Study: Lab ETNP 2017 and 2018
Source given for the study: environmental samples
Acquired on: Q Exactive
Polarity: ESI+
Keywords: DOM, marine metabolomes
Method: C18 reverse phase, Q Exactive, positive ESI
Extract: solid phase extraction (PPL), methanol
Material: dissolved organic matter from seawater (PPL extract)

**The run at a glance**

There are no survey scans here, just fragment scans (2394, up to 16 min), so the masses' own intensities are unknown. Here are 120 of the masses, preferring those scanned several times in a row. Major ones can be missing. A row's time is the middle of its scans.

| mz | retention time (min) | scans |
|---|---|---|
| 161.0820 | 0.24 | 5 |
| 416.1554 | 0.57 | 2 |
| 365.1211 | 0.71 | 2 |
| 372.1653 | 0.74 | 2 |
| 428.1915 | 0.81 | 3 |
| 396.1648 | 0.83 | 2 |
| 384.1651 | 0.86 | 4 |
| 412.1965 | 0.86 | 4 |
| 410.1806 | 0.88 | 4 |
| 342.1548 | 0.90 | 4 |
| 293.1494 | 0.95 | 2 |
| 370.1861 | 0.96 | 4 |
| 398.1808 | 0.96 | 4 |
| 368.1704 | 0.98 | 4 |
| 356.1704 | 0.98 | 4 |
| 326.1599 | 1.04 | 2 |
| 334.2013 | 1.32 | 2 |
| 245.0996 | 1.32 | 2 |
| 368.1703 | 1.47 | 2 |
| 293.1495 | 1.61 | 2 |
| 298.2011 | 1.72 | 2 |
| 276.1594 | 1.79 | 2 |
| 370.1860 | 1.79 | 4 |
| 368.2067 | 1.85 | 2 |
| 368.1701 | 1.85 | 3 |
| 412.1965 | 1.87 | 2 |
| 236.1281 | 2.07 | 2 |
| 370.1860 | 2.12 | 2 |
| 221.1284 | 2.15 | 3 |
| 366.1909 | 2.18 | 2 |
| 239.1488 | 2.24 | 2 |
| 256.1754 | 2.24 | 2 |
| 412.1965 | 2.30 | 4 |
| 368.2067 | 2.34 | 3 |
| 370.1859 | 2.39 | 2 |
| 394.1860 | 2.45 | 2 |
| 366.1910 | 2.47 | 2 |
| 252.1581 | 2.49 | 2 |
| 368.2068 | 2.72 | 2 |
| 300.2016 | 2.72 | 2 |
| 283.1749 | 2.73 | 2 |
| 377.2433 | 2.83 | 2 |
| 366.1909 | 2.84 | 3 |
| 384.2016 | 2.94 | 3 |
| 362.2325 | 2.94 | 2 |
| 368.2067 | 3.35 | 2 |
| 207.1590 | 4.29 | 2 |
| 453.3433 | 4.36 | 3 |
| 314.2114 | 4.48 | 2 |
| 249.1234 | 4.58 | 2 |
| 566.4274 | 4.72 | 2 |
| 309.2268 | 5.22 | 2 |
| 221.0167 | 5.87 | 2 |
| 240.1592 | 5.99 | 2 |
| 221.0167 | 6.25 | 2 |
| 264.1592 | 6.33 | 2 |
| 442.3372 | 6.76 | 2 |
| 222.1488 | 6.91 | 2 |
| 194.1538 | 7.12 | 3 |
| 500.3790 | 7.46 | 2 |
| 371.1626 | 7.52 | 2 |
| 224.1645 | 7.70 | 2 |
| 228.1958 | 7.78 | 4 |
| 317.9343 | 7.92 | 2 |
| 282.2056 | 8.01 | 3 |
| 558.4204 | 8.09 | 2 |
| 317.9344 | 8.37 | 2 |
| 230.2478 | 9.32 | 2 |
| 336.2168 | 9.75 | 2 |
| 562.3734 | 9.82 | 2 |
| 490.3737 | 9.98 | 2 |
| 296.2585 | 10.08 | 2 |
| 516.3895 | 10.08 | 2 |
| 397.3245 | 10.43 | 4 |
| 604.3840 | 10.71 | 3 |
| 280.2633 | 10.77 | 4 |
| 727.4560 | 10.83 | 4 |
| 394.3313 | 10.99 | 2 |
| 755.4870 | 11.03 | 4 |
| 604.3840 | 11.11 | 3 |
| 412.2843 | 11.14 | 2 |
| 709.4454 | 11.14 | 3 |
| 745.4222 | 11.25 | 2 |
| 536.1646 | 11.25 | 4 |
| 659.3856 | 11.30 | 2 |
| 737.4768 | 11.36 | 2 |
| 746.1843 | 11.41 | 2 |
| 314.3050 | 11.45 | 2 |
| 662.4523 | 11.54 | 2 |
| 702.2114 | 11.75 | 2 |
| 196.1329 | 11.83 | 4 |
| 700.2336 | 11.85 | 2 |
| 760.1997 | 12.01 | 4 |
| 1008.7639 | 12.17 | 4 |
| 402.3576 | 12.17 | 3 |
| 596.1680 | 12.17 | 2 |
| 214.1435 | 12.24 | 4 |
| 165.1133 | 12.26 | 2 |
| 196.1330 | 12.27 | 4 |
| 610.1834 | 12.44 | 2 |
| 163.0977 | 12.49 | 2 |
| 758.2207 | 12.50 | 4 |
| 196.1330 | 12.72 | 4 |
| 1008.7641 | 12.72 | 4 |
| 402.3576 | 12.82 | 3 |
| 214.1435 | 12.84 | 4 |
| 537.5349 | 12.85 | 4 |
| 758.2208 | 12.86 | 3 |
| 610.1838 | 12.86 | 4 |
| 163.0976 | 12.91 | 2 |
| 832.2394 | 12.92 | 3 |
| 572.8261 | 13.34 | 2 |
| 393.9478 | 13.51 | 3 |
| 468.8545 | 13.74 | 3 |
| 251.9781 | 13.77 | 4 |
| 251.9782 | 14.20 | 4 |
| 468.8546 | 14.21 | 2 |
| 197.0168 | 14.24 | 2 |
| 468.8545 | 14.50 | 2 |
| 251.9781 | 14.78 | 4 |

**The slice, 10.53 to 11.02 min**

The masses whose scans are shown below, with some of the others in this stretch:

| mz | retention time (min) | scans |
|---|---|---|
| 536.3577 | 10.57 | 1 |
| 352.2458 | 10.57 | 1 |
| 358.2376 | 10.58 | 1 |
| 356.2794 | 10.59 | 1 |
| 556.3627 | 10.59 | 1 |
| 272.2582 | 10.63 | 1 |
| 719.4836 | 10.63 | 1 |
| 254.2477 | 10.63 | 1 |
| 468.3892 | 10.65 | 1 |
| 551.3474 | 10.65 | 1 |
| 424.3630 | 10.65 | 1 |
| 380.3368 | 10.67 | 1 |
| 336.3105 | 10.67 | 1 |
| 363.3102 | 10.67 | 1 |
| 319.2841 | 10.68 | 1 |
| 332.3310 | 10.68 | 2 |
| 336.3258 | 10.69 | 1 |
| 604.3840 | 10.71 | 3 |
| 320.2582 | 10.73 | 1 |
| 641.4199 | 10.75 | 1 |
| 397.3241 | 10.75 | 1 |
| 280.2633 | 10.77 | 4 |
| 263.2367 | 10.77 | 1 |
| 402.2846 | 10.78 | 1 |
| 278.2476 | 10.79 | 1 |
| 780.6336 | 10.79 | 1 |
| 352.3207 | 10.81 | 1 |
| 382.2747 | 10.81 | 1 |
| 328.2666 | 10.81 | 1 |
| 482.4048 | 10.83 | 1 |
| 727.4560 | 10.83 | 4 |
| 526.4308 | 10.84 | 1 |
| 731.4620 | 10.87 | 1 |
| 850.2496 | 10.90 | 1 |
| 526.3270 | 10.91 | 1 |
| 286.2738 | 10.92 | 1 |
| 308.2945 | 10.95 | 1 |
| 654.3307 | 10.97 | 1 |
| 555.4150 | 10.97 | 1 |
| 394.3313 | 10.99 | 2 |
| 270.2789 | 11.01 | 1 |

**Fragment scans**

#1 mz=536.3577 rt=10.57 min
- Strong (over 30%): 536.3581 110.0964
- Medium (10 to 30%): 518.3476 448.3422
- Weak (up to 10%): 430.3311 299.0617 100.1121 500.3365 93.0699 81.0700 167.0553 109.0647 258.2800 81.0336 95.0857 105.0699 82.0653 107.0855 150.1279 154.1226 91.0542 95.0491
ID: Ion formula C30H50NO7+; adduct and structure open.
Peak formulas, by exact mass:
- 93.0699 C7H9+
- 100.1121 C6H14N+
- 110.0964 C7H12N+
- 430.3311 C27H44NO3+
- 448.3422 C27H46NO4+ (C3H4O3 lost)
- 500.3365 C30H46NO5+ (2 H2O lost)
- 518.3476 C30H48NO6+ (H2O lost)
- 536.3581 C30H50NO7+ (precursor)

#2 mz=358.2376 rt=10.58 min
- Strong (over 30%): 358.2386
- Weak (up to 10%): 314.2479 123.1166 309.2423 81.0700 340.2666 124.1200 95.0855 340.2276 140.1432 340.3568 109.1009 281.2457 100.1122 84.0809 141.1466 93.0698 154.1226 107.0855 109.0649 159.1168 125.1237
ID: Likely formula C22H31NO3 ([M+H]+, ion C22H32NO3+).
Chance of each structure for C22H31NO3 [M+H]+:
- Epostane, CC1(O)CCC2C3CCC45OC4(C)C(O)=C(C#N)CC5(C)C3CCC21C 38%
- CC1(O)CCC2C3CCC45OC4(C)C(=O)C(C#N)CC5(C)C3CCC21C 14%
- CC12CCC3(CC1=CCC1C2CCC2(C)C1CCC2(O)C#N)OCCO3 4%
- CC(C=CC1=C(C)CCCC1(C)C)=CC=CC(C)=CC(=O)NCC(=O)O 4%
- other 40%
Peak formulas, by exact mass:
- 81.0700 C6H9+
- 84.0809 C5H10N+
- 93.0698 C7H9+
- 95.0855 C7H11+
- 100.1122 C6H14N+
- 107.0855 C8H11+
- 109.0649 C7H9O+
- 109.1009 C8H13+
- 123.1166 C9H15+
- 140.1432 C9H18N+
- 154.1226 C9H16NO+
- 159.1168 C12H15+
- 314.2479 C21H32NO+ (CO2 lost)
- 340.2276 C22H30NO2+ (H2O lost)
- 358.2386 C22H32NO3+ (precursor)

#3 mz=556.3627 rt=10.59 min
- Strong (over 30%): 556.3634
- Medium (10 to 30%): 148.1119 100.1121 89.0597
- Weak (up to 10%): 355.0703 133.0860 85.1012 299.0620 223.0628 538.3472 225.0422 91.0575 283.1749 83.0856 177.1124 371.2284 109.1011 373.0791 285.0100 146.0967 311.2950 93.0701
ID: Small ions: 148.1119 C10H14N+, 146.0967 C10H12N+, 133.0860 C6H13O3+, 109.1011 C8H13+, 100.1121 C6H14N+, 93.0701 C7H9+, 89.0597 C4H9O2+, 85.1012 C6H13+, 83.0856 C6H11+.

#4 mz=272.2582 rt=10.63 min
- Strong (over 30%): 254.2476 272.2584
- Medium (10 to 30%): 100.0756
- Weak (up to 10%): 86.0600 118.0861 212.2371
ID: Likely formula C16H33NO2 ([M+H]+, ion C16H34NO2+).
Chance of each structure for C16H33NO2 [M+H]+:
- CCCCCCCCCCCCN1CCOC(O)C1 (in silico) 11%
- other 89%
Peak formulas, by exact mass:
- 86.0600 C4H8NO+
- 100.0756 C5H10NO+
- 254.2476 C16H32NO+ (H2O lost)
- 272.2584 C16H34NO2+ (precursor)

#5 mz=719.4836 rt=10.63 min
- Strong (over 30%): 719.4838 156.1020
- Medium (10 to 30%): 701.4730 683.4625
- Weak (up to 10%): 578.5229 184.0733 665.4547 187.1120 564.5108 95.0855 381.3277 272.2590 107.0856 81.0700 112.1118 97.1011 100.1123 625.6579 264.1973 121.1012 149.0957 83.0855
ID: Best ion formula, uncertain: C40H67N2O9+.
Peak formulas, by exact mass:
- 81.0700 C6H9+
- 95.0855 C7H11+
- 107.0856 C8H11+
- 156.1020 C8H14NO2+
- 187.1120 C13H15O+
- 272.2590 C16H34NO2+
- 381.3277 C26H41N2+
- 683.4625 C40H63N2O7+ (2 H2O lost)
- 701.4730 C40H65N2O8+ (H2O lost)
- 719.4838 C40H67N2O9+ (precursor)

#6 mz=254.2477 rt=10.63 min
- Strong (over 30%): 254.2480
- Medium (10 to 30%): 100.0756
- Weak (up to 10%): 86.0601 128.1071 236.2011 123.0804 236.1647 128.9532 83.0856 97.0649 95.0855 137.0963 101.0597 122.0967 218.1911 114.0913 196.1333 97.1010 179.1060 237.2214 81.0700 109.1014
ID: Appears at about the same time as scan 4, and the two masses fit one molecule, C16H33NO2, as [M+H]+ there and [M+H-H2O]+ here. The ion is then C16H32NO+.
Peak formulas, by exact mass:
- 83.0856 C6H11+
- 86.0601 C4H8NO+
- 95.0855 C7H11+
- 97.0649 C6H9O+
- 100.0756 C5H10NO+
- 114.0913 C6H12NO+
- 122.0967 C8H12N+
- 123.0804 C8H11O+
- 128.1071 C7H14NO+
- 137.0963 C9H13O+
- 254.2480 C16H32NO+ (precursor)

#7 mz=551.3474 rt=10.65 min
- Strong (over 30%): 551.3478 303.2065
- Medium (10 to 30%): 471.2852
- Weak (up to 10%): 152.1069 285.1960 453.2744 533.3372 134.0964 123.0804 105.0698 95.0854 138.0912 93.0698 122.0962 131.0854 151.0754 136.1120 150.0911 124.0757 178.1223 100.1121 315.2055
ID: Ion formula C33H47N2O5+; adduct and structure open.
Peak formulas, by exact mass:
- 93.0698 C7H9+
- 95.0854 C7H11+
- 105.0698 C8H9+
- 122.0962 C8H12N+
- 123.0804 C8H11O+
- 134.0964 C9H12N+
- 138.0912 C8H12NO+
- 152.1069 C9H14NO+
- 285.1960 C18H25N2O+
- 303.2065 C18H27N2O2+
- 453.2744 C27H37N2O4+ (C6H10O lost)
- 471.2852 C27H39N2O5+ (C6H8 lost)
- 533.3372 C33H45N2O4+ (H2O lost)
- 551.3478 C33H47N2O5+ (precursor)

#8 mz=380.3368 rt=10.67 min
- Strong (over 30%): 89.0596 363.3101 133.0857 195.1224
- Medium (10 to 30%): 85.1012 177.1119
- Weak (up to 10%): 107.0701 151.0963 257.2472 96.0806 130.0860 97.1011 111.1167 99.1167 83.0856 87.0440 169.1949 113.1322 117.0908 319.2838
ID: Likely 3,6,9,12-Tetraoxatetracosan-1-ol, CCCCCCCCCCCCOCCOCCOCCOCCO or a close isomer (C20H42O5, [M+NH4]+).
Peak formulas, by exact mass:
- 85.1012 C6H13+
- 107.0701 C4H11O3+
- 151.0963 C6H15O4+
- 195.1224 C8H19O5+
- 363.3101 C20H43O5+ (NH3 lost)

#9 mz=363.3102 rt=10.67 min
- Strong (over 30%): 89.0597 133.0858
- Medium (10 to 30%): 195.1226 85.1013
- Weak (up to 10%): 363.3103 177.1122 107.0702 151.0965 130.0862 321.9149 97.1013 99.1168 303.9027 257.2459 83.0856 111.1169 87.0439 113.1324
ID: Comes out with scan 8, and together they fit one molecule, C20H42O5, as [M+NH4]+ there and [M+H]+ here. That would make the ion C20H43O5+.
Peak formulas, by exact mass:
- 85.1013 C6H13+
- 107.0702 C4H11O3+
- 151.0965 C6H15O4+
- 195.1226 C8H19O5+
- 363.3103 C20H43O5+ (precursor)

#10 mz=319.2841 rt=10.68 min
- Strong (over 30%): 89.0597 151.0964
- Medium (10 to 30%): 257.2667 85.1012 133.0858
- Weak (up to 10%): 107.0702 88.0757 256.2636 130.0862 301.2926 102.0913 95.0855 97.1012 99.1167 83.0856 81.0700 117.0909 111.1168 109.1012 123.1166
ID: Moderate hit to Triethylene Glycol Monododecyl Ether, CCCCCCCCCCCCOCCOCCOCCO; C18H38O4 as [M+H]+. The formula is firmer than the structure. Branching and double-bond position are not determined by this spectrum.
Peak formulas, by exact mass:
- 85.1012 C6H13+
- 97.1012 C7H13+
- 99.1167 C7H15+
- 107.0702 C4H11O3+
- 111.1168 C8H15+
- 151.0964 C6H15O4+

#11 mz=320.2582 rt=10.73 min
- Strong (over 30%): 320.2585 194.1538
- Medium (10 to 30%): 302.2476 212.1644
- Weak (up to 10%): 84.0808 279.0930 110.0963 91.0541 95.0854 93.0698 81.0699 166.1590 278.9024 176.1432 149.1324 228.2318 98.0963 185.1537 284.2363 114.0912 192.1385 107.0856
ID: Likely formula C20H33NO2 ([M+H]+, ion C20H34NO2+).
Peak formulas, by exact mass:
- 81.0699 C6H9+
- 84.0808 C5H10N+
- 91.0541 C7H7+
- 93.0698 C7H9+
- 95.0854 C7H11+
- 110.0963 C7H12N+
- 166.1590 C11H20N+
- 176.1432 C12H18N+
- 194.1538 C12H20NO+
- 212.1644 C12H22NO2+
- 302.2476 C20H32NO+ (H2O lost)
- 320.2585 C20H34NO2+ (precursor)

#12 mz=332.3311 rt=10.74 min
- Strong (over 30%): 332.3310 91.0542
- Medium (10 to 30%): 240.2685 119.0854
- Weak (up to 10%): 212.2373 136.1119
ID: Ion formula C23H42N+; adduct and structure open.
Peak formulas, by exact mass:
- 91.0542 C7H7+
- 119.0854 C9H11+
- 212.2373 C14H30N+
- 240.2685 C16H34N+ (C7H8 lost)
- 332.3310 C23H42N+ (precursor)

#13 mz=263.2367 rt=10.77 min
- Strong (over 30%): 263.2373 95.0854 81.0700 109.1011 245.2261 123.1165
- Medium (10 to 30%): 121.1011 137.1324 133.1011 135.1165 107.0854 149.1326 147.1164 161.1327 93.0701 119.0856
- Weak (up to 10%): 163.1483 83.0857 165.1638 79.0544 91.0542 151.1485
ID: Ion formula C18H31O+; adduct and structure open. Likely class: Fatty Acyls.
Peak formulas, by exact mass:
- 79.0544 C6H7+
- 81.0700 C6H9+
- 83.0857 C6H11+
- 91.0542 C7H7+
- 93.0701 C7H9+
- 95.0854 C7H11+
- 107.0854 C8H11+
- 109.1011 C8H13+
- 119.0856 C9H11+
- 121.1011 C9H13+
- 123.1165 C9H15+
- 133.1011 C10H13+
- 135.1165 C10H15+
- 137.1324 C10H17+
- 147.1164 C11H15+
- 149.1326 C11H17+
- 151.1485 C11H19+
- 161.1327 C12H17+
- 163.1483 C12H19+
- 165.1638 C12H21+ (C6H10O lost)
- 245.2261 C18H29+ (H2O lost)
- 263.2373 C18H31O+ (precursor)

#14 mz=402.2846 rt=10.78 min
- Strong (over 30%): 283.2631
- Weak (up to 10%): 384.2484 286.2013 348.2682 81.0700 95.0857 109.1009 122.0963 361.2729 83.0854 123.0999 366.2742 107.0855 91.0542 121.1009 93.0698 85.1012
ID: Likely formula C21H36O6 ([M+NH4]+, ion C21H40NO6+). This scan alone may not settle the call.
Peak formulas, by exact mass:
- 283.2631 C18H35O2+
- 286.2013 C15H28NO4+

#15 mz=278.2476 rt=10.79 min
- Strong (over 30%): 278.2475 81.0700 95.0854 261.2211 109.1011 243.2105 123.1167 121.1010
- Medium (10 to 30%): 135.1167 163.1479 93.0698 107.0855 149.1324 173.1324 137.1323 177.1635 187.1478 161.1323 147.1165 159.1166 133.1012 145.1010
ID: Probably FA 18:3 amide, C18H31NO, as [M+H]+.
Peak formulas, by exact mass:
- 81.0700 C6H9+
- 93.0698 C7H9+
- 95.0854 C7H11+
- 107.0855 C8H11+
- 109.1011 C8H13+
- 121.1010 C9H13+
- 123.1167 C9H15+
- 133.1012 C10H13+
- 135.1167 C10H15+
- 137.1323 C10H17+
- 145.1010 C11H13+
- 147.1165 C11H15+
- 149.1324 C11H17+
- 161.1323 C12H17+
- 163.1479 C12H19+
- 177.1635 C13H21+
- 243.2105 C18H27+ (H2O + NH3 lost)
- 261.2211 C18H29O+ (NH3 lost)
- 278.2475 C18H32NO+ (precursor)

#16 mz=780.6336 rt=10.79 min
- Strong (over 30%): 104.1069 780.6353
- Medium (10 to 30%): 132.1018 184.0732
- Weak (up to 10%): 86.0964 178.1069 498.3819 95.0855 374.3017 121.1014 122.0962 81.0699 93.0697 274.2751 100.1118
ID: Likely formula C46H86NO8 ([M]+, ion C46H86NO8+). Likely class: Glycerolipids.
Peak formulas, by exact mass:
- 86.0964 C5H12N+
- 104.1069 C5H14NO+
- 132.1018 C6H14NO2+
- 178.1069 C7H16NO4+
- 780.6353 C46H86NO8+ (precursor)

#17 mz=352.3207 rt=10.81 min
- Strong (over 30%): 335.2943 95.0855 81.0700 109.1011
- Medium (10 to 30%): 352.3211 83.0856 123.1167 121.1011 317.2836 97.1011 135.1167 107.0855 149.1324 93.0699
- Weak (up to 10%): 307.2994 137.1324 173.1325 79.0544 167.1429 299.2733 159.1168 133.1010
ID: A weak lead: FA 22:3, C22H38O2, [M+NH4]+.
Peak formulas, by exact mass:
- 79.0544 C6H7+
- 81.0700 C6H9+
- 83.0856 C6H11+
- 93.0699 C7H9+
- 95.0855 C7H11+
- 97.1011 C7H13+
- 107.0855 C8H11+
- 109.1011 C8H13+
- 121.1011 C9H13+
- 123.1167 C9H15+
- 133.1010 C10H13+
- 135.1167 C10H15+
- 137.1324 C10H17+
- 149.1324 C11H17+
- 159.1168 C12H15+
- 167.1429 C11H19O+
- 173.1325 C13H17+
- 299.2733 C22H35+ (2 H2O + NH3 lost)
- 307.2994 C21H39O+ (CH3NO lost)
- 317.2836 C22H37O+ (H2O + NH3 lost)
- 335.2943 C22H39O2+ (NH3 lost)
- 352.3211 C22H42NO2+ (precursor)

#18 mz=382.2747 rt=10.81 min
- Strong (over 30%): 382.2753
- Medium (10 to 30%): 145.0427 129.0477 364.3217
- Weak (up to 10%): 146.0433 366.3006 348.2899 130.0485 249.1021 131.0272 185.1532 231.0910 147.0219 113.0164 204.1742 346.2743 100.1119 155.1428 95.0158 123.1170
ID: Small ions: 155.1428 C10H19O+, 100.1119 C6H14N+.

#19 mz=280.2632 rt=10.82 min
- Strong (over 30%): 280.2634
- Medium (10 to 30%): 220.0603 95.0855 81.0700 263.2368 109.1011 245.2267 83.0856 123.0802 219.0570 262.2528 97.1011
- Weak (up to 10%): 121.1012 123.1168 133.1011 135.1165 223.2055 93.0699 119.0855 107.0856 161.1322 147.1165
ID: Ion formula C18H34NO+; adduct and structure open.
Peak formulas, by exact mass:
- 81.0700 C6H9+
- 83.0856 C6H11+
- 93.0699 C7H9+
- 95.0855 C7H11+
- 97.1011 C7H13+
- 107.0856 C8H11+
- 109.1011 C8H13+
- 119.0855 C9H11+
- 121.1012 C9H13+
- 123.0802 C8H11O+
- 123.1168 C9H15+
- 133.1011 C10H13+
- 135.1165 C10H15+
- 147.1165 C11H15+
- 223.2055 C15H27O+ (C3H7N lost)
- 245.2267 C18H29+ (H2O + NH3 lost)
- 262.2528 C18H32N+ (H2O lost)
- 263.2368 C18H31O+ (NH3 lost)
- 280.2634 C18H34NO+ (precursor)

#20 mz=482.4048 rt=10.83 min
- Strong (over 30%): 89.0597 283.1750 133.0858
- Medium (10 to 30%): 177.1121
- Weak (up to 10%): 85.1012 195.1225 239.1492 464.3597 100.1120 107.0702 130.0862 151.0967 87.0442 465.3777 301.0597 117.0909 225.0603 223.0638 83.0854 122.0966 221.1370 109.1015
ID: Likely formula C25H52O7 ([M+NH4]+, ion C25H56NO7+).
Chance of each structure for C25H52O7 [M+NH4]+:
- CCCCCCCCCCCCCOCCOCCOCCOCCOCCOCCO 27%
- CCCCCCCCCCCC(C)OCCOCCOCCOCCOCCOCCO (in silico) 8%
- other 65%
Peak formulas, by exact mass:
- 85.1012 C6H13+
- 195.1225 C8H19O5+
- 239.1492 C10H23O6+
- 283.1750 C12H27O7+

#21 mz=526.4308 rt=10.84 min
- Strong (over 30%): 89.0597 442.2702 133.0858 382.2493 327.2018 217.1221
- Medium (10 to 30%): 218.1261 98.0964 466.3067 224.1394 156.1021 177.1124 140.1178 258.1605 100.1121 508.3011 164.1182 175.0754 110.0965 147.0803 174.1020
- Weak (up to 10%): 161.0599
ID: Best ion formula, uncertain: C27H60NO8+.
Peak formulas, by exact mass:
- 147.0803 C10H11O+
- 156.1021 C8H14NO2+
- 161.0599 C10H9O2+
- 175.0754 C11H11O2+
- 217.1221 C14H17O2+
- 327.2018 C14H31O8+

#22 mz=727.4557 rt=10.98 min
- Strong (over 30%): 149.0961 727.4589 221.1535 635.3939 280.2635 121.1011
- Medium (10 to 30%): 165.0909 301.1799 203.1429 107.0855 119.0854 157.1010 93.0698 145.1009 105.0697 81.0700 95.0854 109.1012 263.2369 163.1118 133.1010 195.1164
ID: Best ion formula, uncertain: C46H63O7+. Another ion of the same compound would help confirm this.
Peak formulas, by exact mass:
- 81.0700 C6H9+
- 93.0698 C7H9+
- 95.0854 C7H11+
- 105.0697 C8H9+
- 107.0855 C8H11+
- 109.1012 C8H13+
- 119.0854 C9H11+
- 121.1011 C9H13+
- 133.1010 C10H13+
- 145.1009 C11H13+
- 149.0961 C10H13O+
- 157.1010 C12H13+
- 163.1118 C11H15O+
- 165.0909 C10H13O2+
- 195.1164 C15H15+
- 203.1429 C14H19O+
- 221.1535 C14H21O2+
- 263.2369 C18H31O+
- 301.1799 C19H25O3+
- 635.3939 C39H55O7+ (C7H8 lost)
- 727.4589 C46H63O7+ (precursor)

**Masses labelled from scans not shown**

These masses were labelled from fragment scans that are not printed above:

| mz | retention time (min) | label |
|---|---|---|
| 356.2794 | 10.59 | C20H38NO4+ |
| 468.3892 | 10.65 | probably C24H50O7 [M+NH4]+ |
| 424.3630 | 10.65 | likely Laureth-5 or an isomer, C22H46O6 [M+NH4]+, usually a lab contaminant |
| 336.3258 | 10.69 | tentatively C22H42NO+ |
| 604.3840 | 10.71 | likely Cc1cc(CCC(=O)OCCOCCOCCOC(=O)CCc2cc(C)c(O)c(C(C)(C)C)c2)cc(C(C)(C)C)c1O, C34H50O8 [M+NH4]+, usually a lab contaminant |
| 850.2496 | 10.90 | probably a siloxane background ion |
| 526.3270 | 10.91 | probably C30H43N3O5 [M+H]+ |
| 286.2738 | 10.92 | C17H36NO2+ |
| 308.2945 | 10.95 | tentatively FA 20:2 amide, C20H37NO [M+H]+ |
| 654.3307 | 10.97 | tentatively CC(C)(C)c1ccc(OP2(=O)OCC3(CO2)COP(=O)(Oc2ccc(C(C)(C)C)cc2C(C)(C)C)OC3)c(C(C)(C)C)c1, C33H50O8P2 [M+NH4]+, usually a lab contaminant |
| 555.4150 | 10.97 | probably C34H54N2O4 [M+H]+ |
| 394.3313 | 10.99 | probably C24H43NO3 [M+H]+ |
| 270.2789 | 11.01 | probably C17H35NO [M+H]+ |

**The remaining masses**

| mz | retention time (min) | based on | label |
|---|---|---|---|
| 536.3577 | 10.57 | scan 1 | C30H50NO7+ |
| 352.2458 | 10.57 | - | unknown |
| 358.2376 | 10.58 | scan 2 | probably C22H31NO3 [M+H]+ |
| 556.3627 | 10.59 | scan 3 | unknown |
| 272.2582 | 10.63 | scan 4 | probably C16H33NO2 [M+H]+ |
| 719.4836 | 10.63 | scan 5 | tentatively C40H67N2O9+ |
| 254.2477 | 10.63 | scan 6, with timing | probably [M+H-H2O]+ of the molecule that gives 272.2582 (C16H33NO2) |
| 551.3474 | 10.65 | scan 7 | C33H47N2O5+ |
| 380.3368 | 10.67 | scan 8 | likely 3,6,9,12-Tetraoxatetracosan-1-ol or an isomer, C20H42O5 [M+NH4]+, usually a lab contaminant |
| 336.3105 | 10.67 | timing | probably [M+NH4]+ of the molecule that gives 319.2841 (tentatively Triethylene Glycol Monododecyl Ether or an isomer), usually a lab contaminant |
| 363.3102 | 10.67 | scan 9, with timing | probably [M+H]+ of the molecule that gives 380.3368 (likely 3,6,9,12-Tetraoxatetracosan-1-ol or an isomer), usually a lab contaminant |
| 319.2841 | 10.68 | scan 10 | tentatively Triethylene Glycol Monododecyl Ether or an isomer, C18H38O4 [M+H]+, usually a lab contaminant |
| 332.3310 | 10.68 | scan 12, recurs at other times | C23H42N+ (perhaps background, or a peak's tail) |
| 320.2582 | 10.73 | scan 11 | probably C20H33NO2 [M+H]+ |
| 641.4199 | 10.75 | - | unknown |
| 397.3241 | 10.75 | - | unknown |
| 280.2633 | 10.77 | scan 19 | C18H34NO+ |
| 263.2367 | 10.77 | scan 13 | C18H31O+ |
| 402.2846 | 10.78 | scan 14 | probably C21H36O6 [M+NH4]+ |
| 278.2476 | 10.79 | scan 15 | likely FA 18:3 amide, C18H31NO [M+H]+ |
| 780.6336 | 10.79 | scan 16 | probably C46H86NO8 [M]+ |
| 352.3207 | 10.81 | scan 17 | tentatively FA 22:3, C22H38O2 [M+NH4]+ |
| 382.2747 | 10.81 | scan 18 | unknown |
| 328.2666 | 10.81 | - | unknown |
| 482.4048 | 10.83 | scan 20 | probably C25H52O7 [M+NH4]+ |
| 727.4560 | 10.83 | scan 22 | tentatively C46H63O7+ |
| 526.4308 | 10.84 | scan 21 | tentatively C27H60NO8+ |
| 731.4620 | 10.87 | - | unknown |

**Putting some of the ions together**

- At 10.63 min, 2 masses probably come from one molecule, C16H33NO2: 272.2582 [M+H]+ and 254.2477 [M+H-H2O]+.
- At 10.67 min, 2 masses probably come from one molecule, likely 3,6,9,12-Tetraoxatetracosan-1-ol or an isomer (C20H42O5), usually a lab contaminant: 380.3368 [M+NH4]+ and 363.3102 [M+H]+.
- At 10.68 min, 2 masses probably come from one molecule, tentatively Triethylene Glycol Monododecyl Ether or an isomer (C18H38O4), usually a lab contaminant: 319.2841 [M+H]+ and 336.3105 [M+NH4]+.